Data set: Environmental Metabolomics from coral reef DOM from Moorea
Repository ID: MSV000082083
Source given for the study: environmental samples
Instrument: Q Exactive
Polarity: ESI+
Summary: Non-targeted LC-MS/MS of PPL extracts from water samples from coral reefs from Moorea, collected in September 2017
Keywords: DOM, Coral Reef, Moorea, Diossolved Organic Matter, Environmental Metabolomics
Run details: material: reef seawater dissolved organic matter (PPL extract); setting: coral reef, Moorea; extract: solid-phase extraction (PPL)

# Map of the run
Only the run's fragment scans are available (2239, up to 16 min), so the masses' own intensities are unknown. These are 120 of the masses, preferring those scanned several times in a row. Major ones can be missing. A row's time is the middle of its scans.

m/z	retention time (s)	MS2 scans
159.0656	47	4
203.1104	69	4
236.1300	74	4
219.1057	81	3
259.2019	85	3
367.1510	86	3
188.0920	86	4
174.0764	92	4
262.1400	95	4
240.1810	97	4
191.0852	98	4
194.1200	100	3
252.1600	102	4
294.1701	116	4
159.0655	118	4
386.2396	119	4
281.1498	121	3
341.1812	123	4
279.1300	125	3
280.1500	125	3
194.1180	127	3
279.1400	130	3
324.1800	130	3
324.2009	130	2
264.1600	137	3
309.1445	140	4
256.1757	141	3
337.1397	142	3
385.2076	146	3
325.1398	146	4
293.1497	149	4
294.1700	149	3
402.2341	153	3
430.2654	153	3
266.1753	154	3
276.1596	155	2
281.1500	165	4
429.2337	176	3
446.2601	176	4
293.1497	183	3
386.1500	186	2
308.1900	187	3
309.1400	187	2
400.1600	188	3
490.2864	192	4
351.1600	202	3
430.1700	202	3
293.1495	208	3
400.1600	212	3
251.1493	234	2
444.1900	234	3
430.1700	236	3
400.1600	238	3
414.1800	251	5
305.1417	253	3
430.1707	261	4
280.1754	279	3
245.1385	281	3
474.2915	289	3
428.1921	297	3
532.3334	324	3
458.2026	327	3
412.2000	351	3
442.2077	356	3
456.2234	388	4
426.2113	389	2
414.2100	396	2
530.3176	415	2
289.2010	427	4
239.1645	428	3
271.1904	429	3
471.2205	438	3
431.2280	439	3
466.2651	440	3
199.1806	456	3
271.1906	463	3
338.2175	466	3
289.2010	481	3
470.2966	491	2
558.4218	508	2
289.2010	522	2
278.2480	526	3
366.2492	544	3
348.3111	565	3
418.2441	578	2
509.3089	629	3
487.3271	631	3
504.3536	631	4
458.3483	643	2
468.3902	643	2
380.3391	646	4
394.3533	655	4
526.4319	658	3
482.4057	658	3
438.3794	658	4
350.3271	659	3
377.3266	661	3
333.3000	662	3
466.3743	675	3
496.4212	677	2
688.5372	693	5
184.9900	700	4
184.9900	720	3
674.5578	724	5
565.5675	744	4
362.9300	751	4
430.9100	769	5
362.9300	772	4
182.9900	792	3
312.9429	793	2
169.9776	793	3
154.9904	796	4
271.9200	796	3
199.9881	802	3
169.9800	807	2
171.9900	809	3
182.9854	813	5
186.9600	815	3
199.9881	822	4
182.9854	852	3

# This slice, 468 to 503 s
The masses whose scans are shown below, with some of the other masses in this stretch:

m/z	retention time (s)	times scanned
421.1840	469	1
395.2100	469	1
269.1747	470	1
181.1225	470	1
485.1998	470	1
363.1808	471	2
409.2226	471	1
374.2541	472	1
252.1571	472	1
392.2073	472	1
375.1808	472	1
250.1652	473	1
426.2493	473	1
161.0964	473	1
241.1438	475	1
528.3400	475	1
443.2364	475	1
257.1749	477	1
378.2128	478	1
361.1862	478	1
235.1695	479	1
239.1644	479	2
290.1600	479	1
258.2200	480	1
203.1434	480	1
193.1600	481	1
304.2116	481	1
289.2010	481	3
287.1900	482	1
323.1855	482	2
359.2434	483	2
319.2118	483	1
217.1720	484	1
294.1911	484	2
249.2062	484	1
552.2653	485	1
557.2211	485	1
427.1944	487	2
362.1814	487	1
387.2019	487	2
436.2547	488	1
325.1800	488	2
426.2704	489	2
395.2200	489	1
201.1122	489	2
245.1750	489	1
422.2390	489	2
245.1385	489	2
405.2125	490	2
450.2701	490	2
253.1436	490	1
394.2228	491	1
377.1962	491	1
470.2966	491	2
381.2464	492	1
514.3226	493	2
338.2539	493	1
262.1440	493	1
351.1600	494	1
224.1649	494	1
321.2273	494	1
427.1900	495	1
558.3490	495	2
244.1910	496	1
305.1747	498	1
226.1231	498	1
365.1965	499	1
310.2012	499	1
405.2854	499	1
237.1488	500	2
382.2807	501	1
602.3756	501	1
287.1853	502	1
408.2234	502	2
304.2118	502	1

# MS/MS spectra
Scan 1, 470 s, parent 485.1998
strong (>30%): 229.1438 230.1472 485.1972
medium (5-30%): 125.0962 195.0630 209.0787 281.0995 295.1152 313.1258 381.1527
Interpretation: Likely formula C21H34O11 ([M+Na]+, ion C21H34NaO11+). Class: Carboxylic acids and derivatives.
Fragment ions: 485.1972 C21H34NaO11+ (precursor); 381.1527 C17H26NaO8+ loss of C4H8O3; 313.1258 C13H22NaO7+ loss of C8H12O4; 295.1152 C13H20NaO6+ loss of C8H14O5; 281.0995 C12H18NaO6+; 229.1438 C12H21O4+; 209.0787 C9H14NaO4+; 195.0630 C8H12NaO4+; 125.0962 C8H13O+

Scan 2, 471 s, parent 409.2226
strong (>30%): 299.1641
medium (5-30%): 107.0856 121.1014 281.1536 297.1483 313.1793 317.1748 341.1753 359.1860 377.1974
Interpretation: Likely formula C22H32O7 ([M+H]+, ion C22H33O7+).
Fragment ions: 377.1974 C21H29O6+ loss of CH4O; 359.1860 C21H27O5+; 341.1753 C21H25O4+; 317.1748 C19H25O4+ loss of C3H8O3; 299.1641 C19H23O3+; 297.1483 C19H21O3+; 281.1536 C19H21O2+; 121.1014 C9H13+; 107.0856 C8H11+

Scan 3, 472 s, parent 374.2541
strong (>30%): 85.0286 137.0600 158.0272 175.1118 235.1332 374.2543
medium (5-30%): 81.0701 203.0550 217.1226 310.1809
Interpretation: Composition C19H36NO6+; not identified further. Class: Fatty Acyls. A better scan would help confirm this.
Fragment ions: 374.2543 C19H36NO6+ (precursor); 203.0550 C8H11O6+ loss of C11H25N; 175.1118 C12H15O+; 137.0600 C8H9O2+; 85.0286 C4H5O2+; 81.0701 C6H9+

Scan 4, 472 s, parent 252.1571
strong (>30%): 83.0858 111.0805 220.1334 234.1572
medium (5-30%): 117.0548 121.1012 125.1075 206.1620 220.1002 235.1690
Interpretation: Small ions: 117.0548 C5H9O3+, 111.0805 C7H11O+, 83.0858 C6H11+.

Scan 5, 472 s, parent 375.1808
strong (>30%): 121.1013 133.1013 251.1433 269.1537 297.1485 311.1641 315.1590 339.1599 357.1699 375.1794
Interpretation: Composition C21H27O6+; not identified further.
Fragment ions: 375.1794 C21H27O6+ (precursor); 357.1699 C21H25O5+ loss of H2O; 339.1599 C21H23O4+ loss of 2 H2O; 315.1590 C19H23O4+ loss of C2H4O2; 311.1641 C20H23O3+ loss of CH2O2 + H2O; 297.1485 C19H21O3+ loss of C2H6O3; 269.1537 C18H21O2+ loss of C3H6O4; 251.1433 C18H19O+ loss of C3H8O5; 133.1013 C10H13+; 121.1013 C9H13+

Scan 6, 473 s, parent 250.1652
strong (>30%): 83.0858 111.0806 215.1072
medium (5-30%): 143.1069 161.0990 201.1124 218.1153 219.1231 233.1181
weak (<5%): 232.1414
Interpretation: Small ions: 143.1069 C8H15O2+, 83.0858 C6H11+.

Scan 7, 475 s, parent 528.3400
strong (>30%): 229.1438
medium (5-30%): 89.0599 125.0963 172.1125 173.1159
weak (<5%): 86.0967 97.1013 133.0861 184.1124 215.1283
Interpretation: Composition C24H50NO11+; not identified further.
Fragment ions: 229.1438 C12H21O4+; 215.1283 C11H19O4+; 172.1125 C12H14N+; 133.0861 C6H13O3+; 125.0963 C8H13O+; 97.1013 C7H13+; 89.0599 C4H9O2+

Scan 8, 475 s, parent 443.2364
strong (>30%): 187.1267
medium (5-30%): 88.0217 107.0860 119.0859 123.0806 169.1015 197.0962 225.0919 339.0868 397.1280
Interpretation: Tentative formulas, best first: C25H35N2O3S+ 0.52. If right, neutral C25H34N2O3S, [M+H]+. If C25H35N2O3S+: assigned product ions: 225.0919 C15H13O2+, 187.1267 C9H19N2S+, 169.1015 C13H13+, 123.0806 C8H11O+, 119.0859 C9H11+, 107.0860 C8H11+, 88.0217 C3H6NS+.

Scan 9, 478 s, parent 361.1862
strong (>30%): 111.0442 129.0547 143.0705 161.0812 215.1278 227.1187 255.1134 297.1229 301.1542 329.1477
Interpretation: Likely formula C17H28O8 ([M+H]+, ion C17H29O8+). A better scan would help confirm this.
Fragment ions: 215.1278 C11H19O4+ loss of C6H10O4; 161.0812 C7H13O4+; 143.0705 C7H11O3+; 129.0547 C6H9O3+; 111.0442 C6H7O2+

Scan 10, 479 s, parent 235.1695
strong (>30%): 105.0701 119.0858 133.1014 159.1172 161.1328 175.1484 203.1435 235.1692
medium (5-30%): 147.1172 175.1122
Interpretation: Composition C15H23O2+; not identified further.
Fragment ions: 235.1692 C15H23O2+ (precursor); 203.1435 C14H19O+ loss of CH4O; 175.1484 C13H19+ loss of C2H4O2; 175.1122 C12H15O+ loss of C3H8O; 161.1328 C12H17+ loss of C3H6O2; 159.1172 C12H15+ loss of C3H8O2; 147.1172 C11H15+ loss of C4H8O2; 133.1014 C10H13+ loss of C5H10O2; 119.0858 C9H11+ loss of C6H12O2; 105.0701 C8H9+ loss of C7H14O2

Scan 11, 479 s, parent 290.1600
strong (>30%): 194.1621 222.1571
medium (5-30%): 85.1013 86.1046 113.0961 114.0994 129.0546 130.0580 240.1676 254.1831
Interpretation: Tentative composition C13H24NO6+. A better scan would help confirm this. Some main peaks are unassigned, so the spectrum may be mixed.

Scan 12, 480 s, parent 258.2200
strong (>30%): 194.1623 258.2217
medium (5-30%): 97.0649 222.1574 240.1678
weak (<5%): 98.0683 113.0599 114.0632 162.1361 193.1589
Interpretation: No annotation.

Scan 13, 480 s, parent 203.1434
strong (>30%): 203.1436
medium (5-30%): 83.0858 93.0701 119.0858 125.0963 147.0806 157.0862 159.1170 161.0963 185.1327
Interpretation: Composition C14H19O+; not identified further.
Fragment ions: 203.1436 C14H19O+ (precursor); 185.1327 C14H17+ loss of H2O; 161.0963 C11H13O+ loss of C3H6; 159.1170 C12H15+ loss of C2H4O; 147.0806 C10H11O+ loss of C4H8; 125.0963 C8H13O+ loss of C6H6; 119.0858 C9H11+ loss of C5H8O; 93.0701 C7H9+ loss of C7H10O; 83.0858 C6H11+ loss of C8H8O

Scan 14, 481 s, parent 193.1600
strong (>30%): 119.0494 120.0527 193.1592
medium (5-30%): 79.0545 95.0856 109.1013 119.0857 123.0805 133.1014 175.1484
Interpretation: Small ions: 133.1014 C10H13+, 123.0805 C8H11O+, 119.0857 C9H11+, 109.1013 C8H13+, 95.0856 C7H11+, 79.0545 C6H7+.

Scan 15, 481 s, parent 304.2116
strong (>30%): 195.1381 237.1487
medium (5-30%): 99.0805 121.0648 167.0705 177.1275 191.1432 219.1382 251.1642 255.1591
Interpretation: Likely formula C15H26O5 ([M+NH4]+, ion C15H30NO5+).
Fragment ions: 255.1591 C14H23O4+; 251.1642 C15H23O3+ loss of 2 H2O + NH3; 237.1487 C14H21O3+; 219.1382 C14H19O2+; 195.1381 C12H19O2+; 191.1432 C13H19O+; 177.1275 C12H17O+; 167.0705 C9H11O3+; 121.0648 C8H9O+; 99.0805 C6H11O+

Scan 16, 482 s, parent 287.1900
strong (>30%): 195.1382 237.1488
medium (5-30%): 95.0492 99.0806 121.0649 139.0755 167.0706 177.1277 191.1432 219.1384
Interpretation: Small ions: 99.0806 C6H11O+, 95.0492 C6H7O+.

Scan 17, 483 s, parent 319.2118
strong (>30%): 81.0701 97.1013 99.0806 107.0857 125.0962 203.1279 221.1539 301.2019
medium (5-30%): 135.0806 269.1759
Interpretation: Likely formula C16H30O6 ([M+H]+, ion C16H31O6+). Class: Fatty Acyls.
Fragment ions: 301.2019 C16H29O5+ loss of H2O; 269.1759 C15H25O4+; 221.1539 C14H21O2+; 203.1279 C10H19O4+ loss of C6H12O2; 135.0806 C9H11O+; 125.0962 C8H13O+ loss of C8H18O5; 107.0857 C8H11+; 99.0806 C6H11O+; 97.1013 C7H13+; 81.0701 C6H9+

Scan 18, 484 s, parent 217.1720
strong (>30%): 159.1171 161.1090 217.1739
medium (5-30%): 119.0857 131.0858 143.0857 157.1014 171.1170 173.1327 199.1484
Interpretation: Losses from the precursor: C4H8 to 161.1090. Small ions: 173.1327 C13H17+, 171.1170 C13H15+, 159.1171 C12H15+, 157.1014 C12H13+, 143.0857 C11H11+, 131.0858 C10H11+, 119.0857 C9H11+.

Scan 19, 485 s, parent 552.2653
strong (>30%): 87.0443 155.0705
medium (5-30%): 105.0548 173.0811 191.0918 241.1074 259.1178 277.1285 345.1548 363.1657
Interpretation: [M+NH4]+ of C24H38O13, probably CC(O)CC(=O)OC(C)CC(=O)OC(C)CC(=O)OC(C)CC(=O)OC(C)CC(=O)OC(C)CC(=O)O. Class: Carboxylic acids and derivatives.
Fragment ions: 363.1657 C16H27O9+ loss of C8H15NO4; 345.1548 C16H25O8+; 277.1285 C12H21O7+; 259.1178 C12H19O6+; 241.1074 C12H17O5+; 191.0918 C8H15O5+; 173.0811 C8H13O4+; 155.0705 C8H11O3+; 105.0548 C4H9O3+; 87.0443 C4H7O2+
Chance of each structure for C24H38O13 [M+NH4]+: CC(O)CC(=O)OC(C)CC(=O)OC(C)CC(=O)OC(C)CC(=O)OC(C)CC(=O)OC(C)CC(=O)O (0.76); none of these (0.24)

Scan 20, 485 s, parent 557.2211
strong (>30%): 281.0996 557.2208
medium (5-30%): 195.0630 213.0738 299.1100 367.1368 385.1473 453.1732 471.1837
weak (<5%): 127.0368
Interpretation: Comes out with scan 19, and the two masses fit one molecule, C24H38O13, as [M+NH4]+ there and [M+Na]+ here. [M+Na]+ of C24H38O13, probably CC(O)CC(=O)OC(C)CC(=O)OC(C)CC(=O)OC(C)CC(=O)OC(C)CC(=O)OC(C)CC(=O)O.
Fragment ions: 557.2208 C24H38NaO13+ (precursor); 471.1837 C20H32NaO11+ loss of C4H6O2; 453.1732 C20H30NaO10+ loss of C4H8O3; 385.1473 C16H26NaO9+ loss of C8H12O4; 367.1368 C16H24NaO8+ loss of C8H14O5; 299.1100 C12H20NaO7+; 281.0996 C12H18NaO6+; 213.0738 C8H14NaO5+; 195.0630 C8H12NaO4+
Chance of each structure for C24H38O13 [M+Na]+: CC(O)CC(=O)OC(C)CC(=O)OC(C)CC(=O)OC(C)CC(=O)OC(C)CC(=O)OC(C)CC(=O)O (0.79); none of these (0.21)

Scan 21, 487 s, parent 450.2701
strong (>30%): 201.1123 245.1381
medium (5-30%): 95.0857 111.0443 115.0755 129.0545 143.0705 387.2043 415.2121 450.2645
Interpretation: Tentative composition C21H40NO9+.
Fragment ions: 245.1381 C12H21O5+; 201.1123 C10H17O4+; 143.0705 C7H11O3+; 129.0545 C6H9O3+; 115.0755 C6H11O2+; 111.0443 C6H7O2+; 95.0857 C7H11+

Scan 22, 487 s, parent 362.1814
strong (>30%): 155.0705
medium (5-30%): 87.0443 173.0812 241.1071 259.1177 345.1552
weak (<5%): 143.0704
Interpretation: Tentatively CC1CC(=O)OC(C)CC(=O)OC(C)CC(=O)OC(C)CC(=O)O1 (C16H24O8, [M+NH4]+).
Fragment ions: 345.1552 C16H25O8+ loss of NH3; 259.1177 C12H19O6+ loss of C4H9NO2; 241.1071 C12H17O5+ loss of C4H11NO3; 173.0812 C8H13O4+ loss of C8H15NO4; 155.0705 C8H11O3+; 87.0443 C4H7O2+
Chance of each structure for C16H24O8 [M+NH4]+: CC1CC(=O)OC(C)CC(=O)OC(C)CC(=O)OC(C)CC(=O)O1 (0.60); none of these (0.40)

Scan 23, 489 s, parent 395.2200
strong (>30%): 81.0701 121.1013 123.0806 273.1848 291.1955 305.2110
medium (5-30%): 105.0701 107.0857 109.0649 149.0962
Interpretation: Tentative composition C19H36ClO6+. This ion alone may not settle the call.
Fragment ions: 305.2110 C19H29O3+; 291.1955 C18H27O3+; 273.1848 C18H25O2+; 149.0962 C10H13O+; 123.0806 C8H11O+; 121.1013 C9H13+; 109.0649 C7H9O+; 107.0857 C8H11+; 105.0701 C8H9+; 81.0701 C6H9+

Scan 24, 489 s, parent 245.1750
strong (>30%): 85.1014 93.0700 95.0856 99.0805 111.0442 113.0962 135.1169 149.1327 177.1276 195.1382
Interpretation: Likely formula C13H24O4 ([M+H]+, ion C13H25O4+).
Fragment ions: 195.1382 C12H19O2+; 177.1276 C12H17O+; 149.1327 C11H17+; 135.1169 C10H15+; 113.0962 C7H13O+ loss of C6H12O3; 111.0442 C6H7O2+; 99.0805 C6H11O+ loss of C7H14O3; 95.0856 C7H11+ loss of C6H14O4; 93.0700 C7H9+; 85.1014 C6H13+ loss of C7H12O4

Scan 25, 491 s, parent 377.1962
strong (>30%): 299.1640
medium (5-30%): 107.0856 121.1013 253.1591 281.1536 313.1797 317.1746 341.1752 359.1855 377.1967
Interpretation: Composition C21H29O6+; not identified further.
Fragment ions: 377.1967 C21H29O6+ (precursor); 359.1855 C21H27O5+ loss of H2O; 341.1752 C21H25O4+ loss of 2 H2O; 317.1746 C19H25O4+ loss of C2H4O2; 313.1797 C20H25O3+ loss of CH2O2 + H2O; 299.1640 C19H23O3+ loss of C2H6O3; 281.1536 C19H21O2+; 253.1591 C18H21O+ loss of C3H8O5; 121.1013 C9H13+; 107.0856 C8H11+

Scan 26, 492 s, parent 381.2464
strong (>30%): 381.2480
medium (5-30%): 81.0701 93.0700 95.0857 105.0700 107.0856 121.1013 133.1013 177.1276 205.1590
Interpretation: Tentative formulas, best first: C22H37O3S+ 0.54. If C22H37O3S+: assigned ions: 205.1590 C14H21O+, 177.1276 C12H17O+, 133.1013 C10H13+, 121.1013 C9H13+, 107.0856 C8H11+, 105.0700 C8H9+, 95.0857 C7H11+, 93.0700 C7H9+, 81.0701 C6H9+.

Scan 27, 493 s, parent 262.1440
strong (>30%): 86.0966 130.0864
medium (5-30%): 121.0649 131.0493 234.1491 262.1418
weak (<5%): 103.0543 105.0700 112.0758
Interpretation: Composition C15H20NO3+; not identified further. Class: Carboxylic acids and derivatives.
Fragment ions: 262.1418 C15H20NO3+ (precursor); 234.1491 C14H20NO2+ loss of CO; 131.0493 C9H7O+ loss of C6H13NO2; 130.0864 C6H12NO2+ loss of C9H8O; 121.0649 C8H9O+ loss of C7H11NO2; 105.0700 C8H9+ loss of C7H11NO3; 86.0966 C5H12N+ loss of C10H8O3

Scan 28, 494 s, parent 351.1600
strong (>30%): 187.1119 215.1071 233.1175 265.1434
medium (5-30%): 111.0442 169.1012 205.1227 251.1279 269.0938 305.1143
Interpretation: Tentative formulas, best first: C22H23O4+ 0.63. If C22H23O4+: fragment formulas: 251.1279 C14H19O4+, 233.1175 C14H17O3+, 215.1071 C14H15O2+, 205.1227 C13H17O2+, 187.1119 C13H15O+, 169.1012 C13H13+, 111.0442 C6H7O2+.

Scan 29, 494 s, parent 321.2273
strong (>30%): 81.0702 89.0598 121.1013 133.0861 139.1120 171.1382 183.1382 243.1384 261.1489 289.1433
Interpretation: Likely formula C16H32O6 ([M+H]+, ion C16H33O6+).
Fragment ions: 171.1382 C10H19O2+ loss of C6H14O4; 139.1120 C9H15O+; 133.0861 C6H13O3+ loss of C10H20O3; 121.1013 C9H13+; 89.0598 C4H9O2+; 81.0702 C6H9+

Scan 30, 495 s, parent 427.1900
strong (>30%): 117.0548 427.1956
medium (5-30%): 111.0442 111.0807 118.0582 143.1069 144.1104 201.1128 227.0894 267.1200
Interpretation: Small ions: 143.1069 C8H15O2+, 117.0548 C5H9O3+, 111.0807 C7H11O+, 111.0442 C6H7O2+. Tentative formulas, best first: C20H31N2O6S+ 0.40.

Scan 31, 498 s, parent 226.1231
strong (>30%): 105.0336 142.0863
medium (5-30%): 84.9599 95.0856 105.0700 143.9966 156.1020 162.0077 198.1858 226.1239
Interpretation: Tentative composition C15H16NO+. Class: Benzene and substituted derivatives.
Fragment ions: 226.1239 C15H16NO+ (precursor); 105.0700 C8H9+ loss of C7H7NO; 105.0336 C7H5O+ loss of C8H11N; 95.0856 C7H11+ loss of C8H5NO

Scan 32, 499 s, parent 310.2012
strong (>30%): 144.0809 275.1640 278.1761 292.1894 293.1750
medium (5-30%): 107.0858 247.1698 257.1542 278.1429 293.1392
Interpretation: Composition C17H28NO4+; not identified further.
Fragment ions: 293.1750 C17H25O4+ loss of NH3; 278.1761 C16H24NO3+ loss of CH4O; 275.1640 C17H23O3+ loss of H2O + NH3; 257.1542 C17H21O2+ loss of 2 H2O + NH3; 247.1698 C16H23O2+ loss of CH5NO2; 107.0858 C8H11+

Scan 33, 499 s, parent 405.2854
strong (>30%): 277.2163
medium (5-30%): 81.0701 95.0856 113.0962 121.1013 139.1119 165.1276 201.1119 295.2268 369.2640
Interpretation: Tentatively the lipid MG 18:1;O3 (C21H40O7, [M+H]+).
Fragment ions: 369.2640 C21H37O5+ loss of 2 H2O; 295.2268 C18H31O3+; 277.2163 C18H29O2+; 201.1119 C10H17O4+; 165.1276 C11H17O+; 139.1119 C9H15O+; 121.1013 C9H13+; 113.0962 C7H13O+; 95.0856 C7H11+; 81.0701 C6H9+

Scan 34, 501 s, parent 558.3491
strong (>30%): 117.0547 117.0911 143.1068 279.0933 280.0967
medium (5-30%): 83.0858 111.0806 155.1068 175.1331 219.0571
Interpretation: Likely formula C25H48O12 ([M+NH4]+, ion C25H52NO12+).
Fragment ions: 175.1331 C9H19O3+; 155.1068 C9H15O2+; 143.1068 C8H15O2+; 117.0911 C6H13O2+; 117.0547 C5H9O3+; 111.0806 C7H11O+; 83.0858 C6H11+

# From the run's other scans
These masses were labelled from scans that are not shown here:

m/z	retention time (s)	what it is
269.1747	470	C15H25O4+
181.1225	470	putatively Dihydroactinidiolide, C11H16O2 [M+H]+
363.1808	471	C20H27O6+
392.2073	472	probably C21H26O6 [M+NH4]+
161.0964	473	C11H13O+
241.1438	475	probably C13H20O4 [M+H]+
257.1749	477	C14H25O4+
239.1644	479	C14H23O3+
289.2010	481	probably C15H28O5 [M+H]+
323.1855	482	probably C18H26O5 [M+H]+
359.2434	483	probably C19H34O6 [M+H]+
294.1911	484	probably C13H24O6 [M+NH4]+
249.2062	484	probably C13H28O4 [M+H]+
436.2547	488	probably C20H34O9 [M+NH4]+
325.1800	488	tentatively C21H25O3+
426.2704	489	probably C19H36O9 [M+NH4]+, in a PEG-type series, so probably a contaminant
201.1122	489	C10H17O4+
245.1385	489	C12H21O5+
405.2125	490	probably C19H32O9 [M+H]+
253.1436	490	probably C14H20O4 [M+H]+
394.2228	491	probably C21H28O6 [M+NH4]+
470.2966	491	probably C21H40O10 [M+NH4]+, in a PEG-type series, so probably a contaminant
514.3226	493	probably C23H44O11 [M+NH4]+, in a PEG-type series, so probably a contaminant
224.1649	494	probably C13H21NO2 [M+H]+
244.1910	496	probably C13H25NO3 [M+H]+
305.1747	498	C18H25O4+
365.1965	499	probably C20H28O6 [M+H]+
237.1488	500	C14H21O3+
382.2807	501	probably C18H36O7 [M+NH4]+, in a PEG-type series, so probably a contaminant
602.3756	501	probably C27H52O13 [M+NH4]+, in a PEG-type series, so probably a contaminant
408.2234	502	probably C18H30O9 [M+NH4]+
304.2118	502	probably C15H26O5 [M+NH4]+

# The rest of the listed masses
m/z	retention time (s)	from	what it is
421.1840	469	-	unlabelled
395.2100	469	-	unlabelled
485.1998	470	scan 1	probably C21H34O11 [M+Na]+
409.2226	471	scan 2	probably C22H32O7 [M+H]+
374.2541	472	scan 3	probably C19H36NO6+
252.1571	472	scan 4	unlabelled
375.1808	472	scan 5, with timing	probably [M+H]+ of the molecule that gives 392.2073 (C21H26O6)
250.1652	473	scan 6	unlabelled
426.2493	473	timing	probably [M+NH4]+ of the molecule that gives 409.2226 (C22H32O7)
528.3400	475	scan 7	C24H50NO11+
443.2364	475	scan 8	unlabelled
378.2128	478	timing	probably [M+NH4]+ of the molecule that gives 361.1862 (C17H28O8)
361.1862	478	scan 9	probably C17H28O8 [M+H]+
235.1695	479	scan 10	C15H23O2+
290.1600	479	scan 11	tentatively C13H24NO6+ (the spectrum may be mixed)
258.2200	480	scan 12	unlabelled
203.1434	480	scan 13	C14H19O+
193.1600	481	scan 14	unlabelled
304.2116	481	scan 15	probably C15H26O5 [M+NH4]+
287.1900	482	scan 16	unlabelled
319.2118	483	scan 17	probably C16H30O6 [M+H]+
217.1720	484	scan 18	unlabelled
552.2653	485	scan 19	likely CC(O)CC(=O)OC(C)CC(=O)OC(C)CC(=O)OC(C)CC(=O)OC(C)CC(=O)OC(C)CC(=O)O, C24H38O13 [M+NH4]+, usually a lab contaminant
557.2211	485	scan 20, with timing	probably [M+Na]+ of the molecule that gives 552.2653 (C24H38O13), usually a lab contaminant
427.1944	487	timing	probably [M+Na]+ of the molecule that gives 405.2125 (C19H32O9)
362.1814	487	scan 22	tentatively CC1CC(=O)OC(C)CC(=O)OC(C)CC(=O)OC(C)CC(=O)O1, C16H24O8 [M+NH4]+
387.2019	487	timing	probably [M+H-H2O]+ of the molecule that gives 405.2125 (C19H32O9)
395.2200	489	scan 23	tentatively C19H36ClO6+
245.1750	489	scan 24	probably C13H24O4 [M+H]+
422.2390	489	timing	probably [M+NH4]+ of the molecule that gives 405.2125 (C19H32O9)
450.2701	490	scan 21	tentatively C21H40NO9+
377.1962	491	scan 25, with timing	probably [M+H]+ of the molecule that gives 394.2228 (C21H28O6)
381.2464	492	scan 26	unlabelled
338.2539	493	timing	probably [M+NH4]+ of the molecule that gives 321.2273 (C16H32O6)
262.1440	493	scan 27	C15H20NO3+
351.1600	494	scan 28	unlabelled
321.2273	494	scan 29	probably C16H32O6 [M+H]+
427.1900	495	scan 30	unlabelled
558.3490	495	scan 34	probably C25H48O12 [M+NH4]+, in a PEG-type series, so probably a contaminant
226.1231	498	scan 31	tentatively C15H16NO+
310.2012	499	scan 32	C17H28NO4+
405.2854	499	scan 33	tentatively MG 18:1;O3, C21H40O7 [M+H]+
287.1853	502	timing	probably [M+H]+ of the molecule that gives 304.2118 (C15H26O5)

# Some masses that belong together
- At 471 s, 2 masses probably come from one molecule, C22H32O7: 409.2226 [M+H]+ and 426.2493 [M+NH4]+.
- At 472 s, 2 masses probably come from one molecule, C21H26O6: 392.2073 [M+NH4]+ and 375.1808 [M+H]+.
- At 478 s, 2 masses probably come from one molecule, C17H28O8: 361.1862 [M+H]+ and 378.2128 [M+NH4]+.
- At 485 s, 2 masses probably come from one molecule, likely CC(O)CC(=O)OC(C)CC(=O)OC(C)CC(=O)OC(C)CC(=O)OC(C)CC(=O)OC(C)CC(=O)O (C24H38O13), usually a lab contaminant: 552.2653 [M+NH4]+ and 557.2211 [M+Na]+.
- At 490 s, 4 masses probably come from one molecule, C19H32O9: 405.2125 [M+H]+, 427.1944 [M+Na]+, 422.2390 [M+NH4]+ and 387.2019 [M+H-H2O]+.
- At 491 s, 2 masses probably come from one molecule, C21H28O6: 394.2228 [M+NH4]+ and 377.1962 [M+H]+.
- At 494 s, 2 masses probably come from one molecule, C16H32O6: 321.2273 [M+H]+ and 338.2539 [M+NH4]+.
- At 502 s, 2 masses probably come from one molecule, C15H26O5: 304.2118 [M+NH4]+ and 287.1853 [M+H]+.